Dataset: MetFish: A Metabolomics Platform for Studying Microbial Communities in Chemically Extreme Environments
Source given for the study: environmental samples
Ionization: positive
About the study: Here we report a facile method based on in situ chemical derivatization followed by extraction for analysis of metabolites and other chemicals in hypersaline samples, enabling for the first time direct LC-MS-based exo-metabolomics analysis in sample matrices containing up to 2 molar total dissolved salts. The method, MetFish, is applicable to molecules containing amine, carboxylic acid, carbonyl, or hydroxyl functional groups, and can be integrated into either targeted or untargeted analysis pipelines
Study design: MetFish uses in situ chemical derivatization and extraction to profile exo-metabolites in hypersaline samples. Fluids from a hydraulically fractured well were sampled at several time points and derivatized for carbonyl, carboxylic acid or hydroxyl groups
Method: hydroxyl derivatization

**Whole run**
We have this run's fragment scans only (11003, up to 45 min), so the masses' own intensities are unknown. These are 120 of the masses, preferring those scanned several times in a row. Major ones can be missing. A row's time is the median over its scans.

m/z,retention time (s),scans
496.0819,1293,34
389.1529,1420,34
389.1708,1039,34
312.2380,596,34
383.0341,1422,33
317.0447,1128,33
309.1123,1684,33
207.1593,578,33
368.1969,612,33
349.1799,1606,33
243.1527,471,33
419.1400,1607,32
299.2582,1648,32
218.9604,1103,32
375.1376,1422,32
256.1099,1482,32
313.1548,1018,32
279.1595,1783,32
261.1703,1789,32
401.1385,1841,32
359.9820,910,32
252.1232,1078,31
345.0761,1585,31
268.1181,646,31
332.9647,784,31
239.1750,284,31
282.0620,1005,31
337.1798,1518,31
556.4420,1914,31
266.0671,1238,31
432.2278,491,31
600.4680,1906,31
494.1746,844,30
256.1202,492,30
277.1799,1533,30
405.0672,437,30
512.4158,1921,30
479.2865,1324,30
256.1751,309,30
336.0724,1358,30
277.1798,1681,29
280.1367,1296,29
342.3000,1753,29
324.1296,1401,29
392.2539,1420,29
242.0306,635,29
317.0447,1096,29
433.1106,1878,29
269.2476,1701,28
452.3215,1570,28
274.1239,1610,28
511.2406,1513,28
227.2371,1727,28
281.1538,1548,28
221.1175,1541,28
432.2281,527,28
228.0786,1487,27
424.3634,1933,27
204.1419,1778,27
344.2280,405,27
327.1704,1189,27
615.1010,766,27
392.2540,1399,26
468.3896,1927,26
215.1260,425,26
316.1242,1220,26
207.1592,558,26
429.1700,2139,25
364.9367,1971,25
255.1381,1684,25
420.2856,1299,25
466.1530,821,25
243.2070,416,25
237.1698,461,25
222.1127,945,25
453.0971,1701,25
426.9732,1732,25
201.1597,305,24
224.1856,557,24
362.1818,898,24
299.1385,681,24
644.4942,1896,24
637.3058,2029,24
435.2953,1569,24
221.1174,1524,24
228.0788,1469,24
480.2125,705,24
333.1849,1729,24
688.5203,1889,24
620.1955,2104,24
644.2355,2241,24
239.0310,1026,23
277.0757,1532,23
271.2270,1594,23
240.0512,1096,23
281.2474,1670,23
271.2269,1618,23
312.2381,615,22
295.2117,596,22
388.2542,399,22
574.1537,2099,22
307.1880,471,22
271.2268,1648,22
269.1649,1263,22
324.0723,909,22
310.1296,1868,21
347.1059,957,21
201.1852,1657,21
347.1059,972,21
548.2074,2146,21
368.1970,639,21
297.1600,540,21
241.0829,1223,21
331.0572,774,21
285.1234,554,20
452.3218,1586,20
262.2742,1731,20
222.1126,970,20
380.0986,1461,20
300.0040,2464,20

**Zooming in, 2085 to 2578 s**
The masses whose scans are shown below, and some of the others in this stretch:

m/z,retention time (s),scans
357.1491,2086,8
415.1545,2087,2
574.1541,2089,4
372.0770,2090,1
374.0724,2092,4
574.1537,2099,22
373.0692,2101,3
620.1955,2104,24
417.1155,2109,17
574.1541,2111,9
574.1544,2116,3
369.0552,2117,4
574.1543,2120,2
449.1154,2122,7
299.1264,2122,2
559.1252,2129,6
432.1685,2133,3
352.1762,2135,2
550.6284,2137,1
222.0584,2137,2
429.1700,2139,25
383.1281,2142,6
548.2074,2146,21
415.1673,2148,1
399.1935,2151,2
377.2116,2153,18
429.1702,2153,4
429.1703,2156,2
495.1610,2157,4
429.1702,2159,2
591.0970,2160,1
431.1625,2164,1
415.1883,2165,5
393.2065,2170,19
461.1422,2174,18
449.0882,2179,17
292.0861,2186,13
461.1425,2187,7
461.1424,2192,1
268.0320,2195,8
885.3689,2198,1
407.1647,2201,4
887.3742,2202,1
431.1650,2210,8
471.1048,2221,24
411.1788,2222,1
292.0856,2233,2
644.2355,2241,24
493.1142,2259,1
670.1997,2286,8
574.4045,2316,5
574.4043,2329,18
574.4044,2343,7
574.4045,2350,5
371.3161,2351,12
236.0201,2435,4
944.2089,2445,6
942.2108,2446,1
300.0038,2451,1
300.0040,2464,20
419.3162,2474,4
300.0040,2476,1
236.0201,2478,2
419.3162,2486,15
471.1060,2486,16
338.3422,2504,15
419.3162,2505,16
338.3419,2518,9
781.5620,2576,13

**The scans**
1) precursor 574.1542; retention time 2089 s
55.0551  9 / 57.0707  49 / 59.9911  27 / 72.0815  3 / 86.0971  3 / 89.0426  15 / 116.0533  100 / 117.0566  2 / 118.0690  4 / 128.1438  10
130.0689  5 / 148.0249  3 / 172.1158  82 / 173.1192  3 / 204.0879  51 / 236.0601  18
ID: Fragments with one fitting formula: 128.1438 C8H18N+, 57.0707 C4H9+. No confident formula. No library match.

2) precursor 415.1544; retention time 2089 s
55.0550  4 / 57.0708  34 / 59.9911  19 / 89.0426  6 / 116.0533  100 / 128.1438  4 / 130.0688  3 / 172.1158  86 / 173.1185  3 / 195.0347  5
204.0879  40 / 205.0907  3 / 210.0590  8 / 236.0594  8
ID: Ranked ion formulas (unconfirmed): C18H27N2O7S+ 0.17. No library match.

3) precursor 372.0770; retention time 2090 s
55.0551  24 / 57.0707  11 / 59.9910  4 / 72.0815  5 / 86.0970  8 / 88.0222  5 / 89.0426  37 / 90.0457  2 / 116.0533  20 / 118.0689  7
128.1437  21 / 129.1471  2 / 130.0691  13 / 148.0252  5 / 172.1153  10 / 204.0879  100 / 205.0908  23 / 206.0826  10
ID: Fragments with one fitting formula: 128.1437 C8H18N+, 86.0970 C5H12N+, 72.0815 C4H10N+, 57.0707 C4H9+. No confident formula. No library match.

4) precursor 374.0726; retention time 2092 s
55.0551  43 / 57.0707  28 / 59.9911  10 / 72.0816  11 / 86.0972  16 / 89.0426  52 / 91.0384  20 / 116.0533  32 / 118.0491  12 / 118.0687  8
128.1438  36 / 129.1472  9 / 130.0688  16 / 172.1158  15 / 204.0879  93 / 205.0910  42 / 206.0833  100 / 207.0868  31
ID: Fragments with one fitting formula: 128.1438 C8H18N+, 86.0972 C5H12N+, 72.0816 C4H10N+. No confident formula. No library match.

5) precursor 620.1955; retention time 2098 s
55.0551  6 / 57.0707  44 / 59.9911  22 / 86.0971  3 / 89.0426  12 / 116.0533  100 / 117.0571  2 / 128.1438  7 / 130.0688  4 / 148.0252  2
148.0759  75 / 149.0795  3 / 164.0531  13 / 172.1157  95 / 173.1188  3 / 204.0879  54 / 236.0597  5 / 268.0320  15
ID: Fragments with one fitting formula: 128.1438 C8H18N+, 57.0707 C4H9+. No confident formula. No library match.

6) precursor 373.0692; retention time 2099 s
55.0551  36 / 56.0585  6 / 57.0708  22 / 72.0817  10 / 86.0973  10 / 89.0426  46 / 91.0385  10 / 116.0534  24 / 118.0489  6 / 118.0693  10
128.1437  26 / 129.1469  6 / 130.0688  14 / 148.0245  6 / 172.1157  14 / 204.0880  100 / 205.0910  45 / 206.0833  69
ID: Fragments with one fitting formula: 128.1437 C8H18N+, 86.0973 C5H12N+, 72.0817 C4H10N+. No confident formula. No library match.

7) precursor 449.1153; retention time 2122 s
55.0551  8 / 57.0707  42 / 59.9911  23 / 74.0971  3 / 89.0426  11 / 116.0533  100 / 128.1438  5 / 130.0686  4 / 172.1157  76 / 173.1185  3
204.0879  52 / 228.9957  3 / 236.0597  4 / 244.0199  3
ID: Fragments with one fitting formula: 128.1438 C8H18N+, 57.0707 C4H9+. No confident formula. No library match.

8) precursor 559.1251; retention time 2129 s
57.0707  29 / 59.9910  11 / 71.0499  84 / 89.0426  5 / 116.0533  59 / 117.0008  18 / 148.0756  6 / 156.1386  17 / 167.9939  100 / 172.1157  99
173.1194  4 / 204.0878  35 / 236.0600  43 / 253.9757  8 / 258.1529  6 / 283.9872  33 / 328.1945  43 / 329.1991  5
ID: Fragments with one fitting formula: 71.0499 C4H7O+, 57.0707 C4H9+. No confident formula. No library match.

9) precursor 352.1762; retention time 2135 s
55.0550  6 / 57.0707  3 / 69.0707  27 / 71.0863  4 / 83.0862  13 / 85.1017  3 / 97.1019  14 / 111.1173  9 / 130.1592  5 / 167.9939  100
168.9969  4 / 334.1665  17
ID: Tentatively 1-(1,3-benzothiazol-2-ylsulfanyl)dodecan-2-ol, CCCCCCCCCCC(O)CSc1nc2ccccc2s1 or a related isomer (C19H29NOS2, [M+H]+). Confidence 0.53. Likely class: Benzothiazoles.
Ranked candidates for C19H29NOS2 [M+H]+:
  1-(1,3-benzothiazol-2-ylsulfanyl)dodecan-2-ol, CCCCCCCCCCC(O)CSc1nc2ccccc2s1: 0.29
  CCCCCCCCCC(C)(O)CSc1nc2ccccc2s1 (in silico): 0.03
  none of these: 0.68
Peak assignments:
  m/z 55.0550 C4H7+
  m/z 69.0707 C5H9+
  m/z 71.0863 C5H11+
  m/z 83.0862 C6H11+
  m/z 97.1019 C7H13+
  m/z 111.1173 C8H15+
  m/z 130.1592 C8H20N+
  m/z 167.9939 C7H6NS2+ (loss of C12H24O)
  m/z 334.1665 C19H28NS2+ (loss of H2O)

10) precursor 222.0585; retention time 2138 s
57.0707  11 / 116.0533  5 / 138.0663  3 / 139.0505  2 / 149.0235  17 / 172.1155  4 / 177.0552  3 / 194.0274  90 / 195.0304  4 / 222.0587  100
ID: Tentative composition C11H12NO2S+. Confidence 0.66.
Peak assignments:
  m/z 194.0274 C9H8NO2S+ (loss of C2H4)
  m/z 222.0587 C11H12NO2S+ precursor

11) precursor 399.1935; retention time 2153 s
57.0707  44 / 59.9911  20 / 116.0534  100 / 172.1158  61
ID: Tentative composition C18H36N2NaS3+. Confidence 0.59.
Ranked candidates for C18H36N2S3 [M+Na]+:
  dibutylcarbamothioyl N,N-dibutylcarbamodithioate, CCCCN(CCCC)C(=S)SC(=S)N(CCCC)CCCC: 0.27
  none of these: 0.73
Peak assignments:
  m/z 57.0707 C4H9+
  m/z 59.9911 CH2NS+
  m/z 116.0534 C5H10NS+
  m/z 172.1158 C9H18NS+

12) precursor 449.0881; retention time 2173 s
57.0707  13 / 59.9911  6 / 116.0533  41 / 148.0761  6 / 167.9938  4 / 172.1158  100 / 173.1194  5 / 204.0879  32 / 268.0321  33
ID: Fragments with one fitting formula: 148.0761 C9H10NO+, 57.0707 C4H9+. No confident formula. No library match.

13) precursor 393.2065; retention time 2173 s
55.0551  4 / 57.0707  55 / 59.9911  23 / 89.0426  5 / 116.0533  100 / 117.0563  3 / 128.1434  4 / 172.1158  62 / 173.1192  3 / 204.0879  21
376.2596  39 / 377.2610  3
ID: Likely formula C18H36N2OS3 ([M+H]+, ion C18H37N2OS3+). Confidence 0.88.
Ranked candidates for C18H36N2OS3 [M+H]+:
  CCCCN(CCCC)C(=O)SSC(=S)N(CCCC)CCCC (in silico): 0.16
  CCCCN(CCCC)C(=S)S(=O)C(=S)N(CCCC)CCCC (in silico): 0.03
  none of these: 0.81
Peak assignments:
  m/z 57.0707 C4H9+
  m/z 59.9911 CH2NS+
  m/z 89.0426 C4H9S+
  m/z 116.0533 C5H10NS+
  m/z 172.1158 C9H18NS+
  m/z 204.0879 C9H18NS2+ (loss of C9H19NOS)

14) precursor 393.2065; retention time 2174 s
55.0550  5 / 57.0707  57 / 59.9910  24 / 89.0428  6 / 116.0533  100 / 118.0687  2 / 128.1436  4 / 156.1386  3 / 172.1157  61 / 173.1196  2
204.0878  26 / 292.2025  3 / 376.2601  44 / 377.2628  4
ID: Likely formula C18H36N2OS3 ([M+H]+, ion C18H37N2OS3+). Confidence 0.88.
Ranked candidates for C18H36N2OS3 [M+H]+:
  CCCCN(CCCC)C(=O)SSC(=S)N(CCCC)CCCC (in silico): 0.16
  CCCCN(CCCC)C(=S)S(=O)C(=S)N(CCCC)CCCC (in silico): 0.03
  none of these: 0.81
Peak assignments:
  m/z 55.0550 C4H7+
  m/z 57.0707 C4H9+
  m/z 59.9910 CH2NS+
  m/z 89.0428 C4H9S+
  m/z 116.0533 C5H10NS+
  m/z 172.1157 C9H18NS+
  m/z 204.0878 C9H18NS2+ (loss of C9H19NOS)

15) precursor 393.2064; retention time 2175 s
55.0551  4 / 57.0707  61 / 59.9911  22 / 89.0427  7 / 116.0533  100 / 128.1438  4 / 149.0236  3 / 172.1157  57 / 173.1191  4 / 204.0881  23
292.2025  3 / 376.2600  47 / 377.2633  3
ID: Likely formula C18H36N2OS3 ([M+H]+, ion C18H37N2OS3+). Confidence 0.88.
Ranked candidates for C18H36N2OS3 [M+H]+:
  CCCCN(CCCC)C(=O)SSC(=S)N(CCCC)CCCC (in silico): 0.16
  CCCCN(CCCC)C(=S)S(=O)C(=S)N(CCCC)CCCC (in silico): 0.03
  none of these: 0.81
Peak assignments:
  m/z 57.0707 C4H9+
  m/z 59.9911 CH2NS+
  m/z 89.0427 C4H9S+
  m/z 116.0533 C5H10NS+
  m/z 128.1438 C8H18N+
  m/z 172.1157 C9H18NS+
  m/z 204.0881 C9H18NS2+ (loss of C9H19NOS)

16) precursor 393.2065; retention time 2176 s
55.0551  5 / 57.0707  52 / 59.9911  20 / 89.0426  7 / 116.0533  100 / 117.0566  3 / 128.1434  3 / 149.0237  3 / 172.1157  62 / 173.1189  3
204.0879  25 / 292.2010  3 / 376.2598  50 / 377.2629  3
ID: Likely formula C18H36N2OS3 ([M+H]+, ion C18H37N2OS3+). Confidence 0.88.
Ranked candidates for C18H36N2OS3 [M+H]+:
  CCCCN(CCCC)C(=O)SSC(=S)N(CCCC)CCCC (in silico): 0.16
  CCCCN(CCCC)C(=S)S(=O)C(=S)N(CCCC)CCCC (in silico): 0.03
  none of these: 0.81
Peak assignments:
  m/z 55.0551 C4H7+
  m/z 57.0707 C4H9+
  m/z 59.9911 CH2NS+
  m/z 89.0426 C4H9S+
  m/z 116.0533 C5H10NS+
  m/z 172.1157 C9H18NS+
  m/z 204.0879 C9H18NS2+ (loss of C9H19NOS)

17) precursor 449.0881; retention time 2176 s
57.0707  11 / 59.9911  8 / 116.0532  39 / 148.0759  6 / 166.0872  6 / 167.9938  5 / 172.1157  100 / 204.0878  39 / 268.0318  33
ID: Fragments with one fitting formula: 166.0872 C9H12NO2+, 57.0707 C4H9+. No confident formula. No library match.

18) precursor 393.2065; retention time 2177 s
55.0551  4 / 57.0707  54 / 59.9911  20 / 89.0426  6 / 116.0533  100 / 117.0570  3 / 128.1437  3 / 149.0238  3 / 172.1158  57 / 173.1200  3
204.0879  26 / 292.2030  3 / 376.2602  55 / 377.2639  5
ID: Likely formula C18H36N2OS3 ([M+H]+, ion C18H37N2OS3+). Confidence 0.87.
Ranked candidates for C18H36N2OS3 [M+H]+:
  CCCCN(CCCC)C(=O)SSC(=S)N(CCCC)CCCC (in silico): 0.16
  CCCCN(CCCC)C(=S)S(=O)C(=S)N(CCCC)CCCC (in silico): 0.03
  none of these: 0.81
Peak assignments:
  m/z 57.0707 C4H9+
  m/z 59.9911 CH2NS+
  m/z 89.0426 C4H9S+
  m/z 116.0533 C5H10NS+
  m/z 172.1158 C9H18NS+
  m/z 204.0879 C9H18NS2+ (loss of C9H19NOS)

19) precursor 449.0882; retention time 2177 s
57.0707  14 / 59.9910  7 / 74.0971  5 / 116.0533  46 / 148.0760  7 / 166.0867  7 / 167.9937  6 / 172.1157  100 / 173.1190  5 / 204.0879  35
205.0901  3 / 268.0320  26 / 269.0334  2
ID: Fragments with one fitting formula: 148.0760 C9H10NO+, 57.0707 C4H9+. No confident formula. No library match.

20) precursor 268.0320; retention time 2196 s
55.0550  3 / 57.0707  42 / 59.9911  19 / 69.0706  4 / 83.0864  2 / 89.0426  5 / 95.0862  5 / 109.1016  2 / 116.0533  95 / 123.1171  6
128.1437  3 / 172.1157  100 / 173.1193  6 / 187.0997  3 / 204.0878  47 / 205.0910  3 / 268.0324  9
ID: Fragments with one fitting formula: 57.0707 C4H9+. No confident formula. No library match.

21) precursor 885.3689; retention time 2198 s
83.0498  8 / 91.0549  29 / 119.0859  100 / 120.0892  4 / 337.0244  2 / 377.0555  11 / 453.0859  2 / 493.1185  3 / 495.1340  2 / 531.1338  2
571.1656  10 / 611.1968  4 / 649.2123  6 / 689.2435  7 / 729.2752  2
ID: Tentatively CC(C)(c1ccccc1)c1ccc(OP2(=O)OCC3(CO2)COP(=O)(Oc2ccc(C(C)(C)c4ccccc4)cc2C(C)(C)c2ccccc2)OC3)c(C(C)(C)c2ccccc2)c1 or a related isomer (C53H58O8P2, [M+H]+). Confidence 0.50.
Ranked candidates for C53H58O8P2 [M+H]+:
  CC(C)(c1ccccc1)c1ccc(OP2(=O)OCC3(CO2)COP(=O)(Oc2ccc(C(C)(C)c4ccccc4)cc2C(C)(C)c2ccccc2)OC3)c(C(C)(C)c2ccccc2)c1: 0.35
  none of these: 0.65
Peak assignments:
  m/z 83.0498 C5H7O+
  m/z 91.0549 C7H7+
  m/z 119.0859 C9H11+
  m/z 571.1656 C29H33O8P2+

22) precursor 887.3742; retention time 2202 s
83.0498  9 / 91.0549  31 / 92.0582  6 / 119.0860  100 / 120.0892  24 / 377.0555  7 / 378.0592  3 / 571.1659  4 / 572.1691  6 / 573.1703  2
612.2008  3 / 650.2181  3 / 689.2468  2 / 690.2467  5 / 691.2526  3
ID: Tentative composition C53H59O8P2+. What was isolated is the M+2 isotope of that ion. Confidence 0.52.

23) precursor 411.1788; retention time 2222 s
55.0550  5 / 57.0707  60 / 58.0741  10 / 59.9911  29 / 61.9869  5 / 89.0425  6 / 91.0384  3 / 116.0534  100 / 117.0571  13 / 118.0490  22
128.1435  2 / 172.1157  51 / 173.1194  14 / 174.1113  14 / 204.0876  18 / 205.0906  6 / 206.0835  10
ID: Fragments with one fitting formula: 57.0707 C4H9+, 55.0550 C4H7+. No confident formula. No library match.

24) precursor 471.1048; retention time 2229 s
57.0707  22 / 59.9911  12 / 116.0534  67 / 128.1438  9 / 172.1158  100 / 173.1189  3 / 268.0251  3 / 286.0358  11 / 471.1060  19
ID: Reads as aluminium adduct ion (AlC17H25O12Na+). Confidence 0.61.

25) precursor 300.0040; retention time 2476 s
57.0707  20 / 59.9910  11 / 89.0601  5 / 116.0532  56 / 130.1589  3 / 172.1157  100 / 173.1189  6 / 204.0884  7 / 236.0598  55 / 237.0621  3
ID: Fragments with one fitting formula: 89.0601 C4H9O2+, 57.0707 C4H9+. No confident formula. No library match.

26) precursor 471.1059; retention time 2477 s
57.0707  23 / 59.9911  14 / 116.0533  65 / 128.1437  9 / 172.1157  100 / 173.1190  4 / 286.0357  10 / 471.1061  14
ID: Reads as aluminium adduct ion (AlC17H25O12Na+). Confidence 0.61.

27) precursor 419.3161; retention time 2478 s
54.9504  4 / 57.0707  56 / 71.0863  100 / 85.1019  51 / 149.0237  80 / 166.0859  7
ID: Likely formula C26H42O4 ([M+H]+, ion C26H43O4+). Confidence 0.98. Likely class: Benzene and substituted derivatives.
Peak assignments:
  m/z 57.0707 C4H9+
  m/z 71.0863 C5H11+
  m/z 85.1019 C6H13+
  m/z 149.0237 C8H5O3+

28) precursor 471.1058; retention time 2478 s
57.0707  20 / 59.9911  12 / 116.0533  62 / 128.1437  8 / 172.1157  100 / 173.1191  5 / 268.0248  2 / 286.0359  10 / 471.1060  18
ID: Reads as aluminium adduct ion (AlC17H25O12Na+). Confidence 0.61.

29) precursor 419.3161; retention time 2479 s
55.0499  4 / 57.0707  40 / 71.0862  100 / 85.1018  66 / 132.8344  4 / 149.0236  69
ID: Likely formula C26H42O4 ([M+H]+, ion C26H43O4+). Confidence 0.98.
Peak assignments:
  m/z 57.0707 C4H9+
  m/z 71.0862 C5H11+
  m/z 85.1018 C6H13+
  m/z 149.0236 C8H5O3+

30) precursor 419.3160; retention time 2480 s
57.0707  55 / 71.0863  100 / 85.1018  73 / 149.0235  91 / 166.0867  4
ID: Likely formula C26H42O4 ([M+H]+, ion C26H43O4+). Confidence 0.98. Likely class: Benzene and substituted derivatives.
Peak assignments:
  m/z 57.0707 C4H9+
  m/z 71.0863 C5H11+
  m/z 85.1018 C6H13+
  m/z 149.0235 C8H5O3+

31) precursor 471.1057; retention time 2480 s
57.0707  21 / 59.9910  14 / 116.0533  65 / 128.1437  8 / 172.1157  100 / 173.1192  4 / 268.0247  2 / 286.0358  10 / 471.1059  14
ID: Reads as aluminium adduct ion (AlC17H25O12Na+). Confidence 0.61.

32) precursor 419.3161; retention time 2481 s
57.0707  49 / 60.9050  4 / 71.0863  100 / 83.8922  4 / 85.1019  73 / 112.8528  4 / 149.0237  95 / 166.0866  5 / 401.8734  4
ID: Likely formula C26H42O4 ([M+H]+, ion C26H43O4+). Confidence 0.98. Likely class: Benzene and substituted derivatives.
Peak assignments:
  m/z 57.0707 C4H9+
  m/z 71.0863 C5H11+
  m/z 85.1019 C6H13+
  m/z 149.0237 C8H5O3+

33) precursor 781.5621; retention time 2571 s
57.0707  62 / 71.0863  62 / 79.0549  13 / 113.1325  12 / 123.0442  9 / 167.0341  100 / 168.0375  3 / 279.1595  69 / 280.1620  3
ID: Ion formula C48H77O8+; adduct and structure open. Confidence 0.98.
Peak assignments:
  m/z 57.0707 C4H9+
  m/z 71.0863 C5H11+
  m/z 79.0549 C6H7+
  m/z 113.1325 C8H17+
  m/z 123.0442 C7H7O2+
  m/z 167.0341 C8H7O4+

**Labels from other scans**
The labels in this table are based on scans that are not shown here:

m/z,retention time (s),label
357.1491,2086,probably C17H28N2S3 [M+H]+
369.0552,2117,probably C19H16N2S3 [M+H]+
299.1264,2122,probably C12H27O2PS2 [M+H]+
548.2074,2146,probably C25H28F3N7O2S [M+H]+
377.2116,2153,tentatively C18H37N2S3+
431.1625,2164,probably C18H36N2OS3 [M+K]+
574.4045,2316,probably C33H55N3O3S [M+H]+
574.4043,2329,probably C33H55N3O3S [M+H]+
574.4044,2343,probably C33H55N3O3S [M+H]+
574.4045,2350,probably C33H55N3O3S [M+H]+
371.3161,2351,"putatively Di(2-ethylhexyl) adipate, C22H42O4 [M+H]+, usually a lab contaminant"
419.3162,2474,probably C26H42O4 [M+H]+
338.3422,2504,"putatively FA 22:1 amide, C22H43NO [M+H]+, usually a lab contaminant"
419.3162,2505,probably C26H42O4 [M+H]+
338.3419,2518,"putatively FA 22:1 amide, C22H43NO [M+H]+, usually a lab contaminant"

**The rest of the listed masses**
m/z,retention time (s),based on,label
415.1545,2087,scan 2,no label
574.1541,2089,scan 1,no label
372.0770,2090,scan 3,no label
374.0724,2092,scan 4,no label
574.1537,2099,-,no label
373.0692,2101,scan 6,no label
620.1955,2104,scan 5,no label
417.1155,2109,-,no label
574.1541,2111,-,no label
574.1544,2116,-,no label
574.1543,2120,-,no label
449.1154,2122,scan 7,no label
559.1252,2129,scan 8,no label
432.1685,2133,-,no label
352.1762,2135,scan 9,"tentatively 1-(1,3-benzothiazol-2-ylsulfanyl)dodecan-2-ol or an isomer, C19H29NOS2 [M+H]+"
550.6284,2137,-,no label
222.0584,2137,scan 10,tentatively C11H12NO2S+
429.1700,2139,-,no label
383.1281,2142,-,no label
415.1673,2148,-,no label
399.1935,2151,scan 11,tentatively C18H36N2NaS3+
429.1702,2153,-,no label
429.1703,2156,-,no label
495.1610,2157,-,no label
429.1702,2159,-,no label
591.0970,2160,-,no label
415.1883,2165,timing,probably [M+Na]+ of the molecule that gives 393.2065 (C18H36N2OS3)
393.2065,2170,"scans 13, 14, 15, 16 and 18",probably C18H36N2OS3 [M+H]+
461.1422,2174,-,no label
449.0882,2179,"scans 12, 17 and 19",no label
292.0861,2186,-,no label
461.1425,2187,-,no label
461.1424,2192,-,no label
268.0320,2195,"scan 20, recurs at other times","no label (perhaps background, or a peak's tail)"
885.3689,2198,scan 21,"tentatively CC(C)(c1ccccc1)c1ccc(OP2(=O)OCC3(CO2)COP(=O)(Oc2ccc(C(C)(C)c4ccccc4)cc2C(C)(C)c2ccccc2)OC3)c(C(C)(C)c2ccccc2)c1 or an isomer, C53H58O8P2 [M+H]+, usually a lab contaminant"
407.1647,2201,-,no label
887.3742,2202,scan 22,perhaps an isotope peak of C53H59O8P2+
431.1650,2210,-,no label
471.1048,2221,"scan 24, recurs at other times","probably an aluminium adduct ion (perhaps background, or a peak's tail)"
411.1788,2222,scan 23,no label
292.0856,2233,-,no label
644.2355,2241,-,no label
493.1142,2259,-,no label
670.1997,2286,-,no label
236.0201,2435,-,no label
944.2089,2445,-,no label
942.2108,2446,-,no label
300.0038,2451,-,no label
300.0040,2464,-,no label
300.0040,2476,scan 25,no label
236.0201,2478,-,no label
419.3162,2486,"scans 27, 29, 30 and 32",probably C26H42O4 [M+H]+
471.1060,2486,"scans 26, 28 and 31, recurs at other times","probably an aluminium adduct ion (perhaps background, or a peak's tail)"
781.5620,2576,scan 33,C48H77O8+

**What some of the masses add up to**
- At 2170 s, 2 masses probably come from one molecule, C18H36N2OS3: 393.2065 [M+H]+ and 415.1883 [M+Na]+.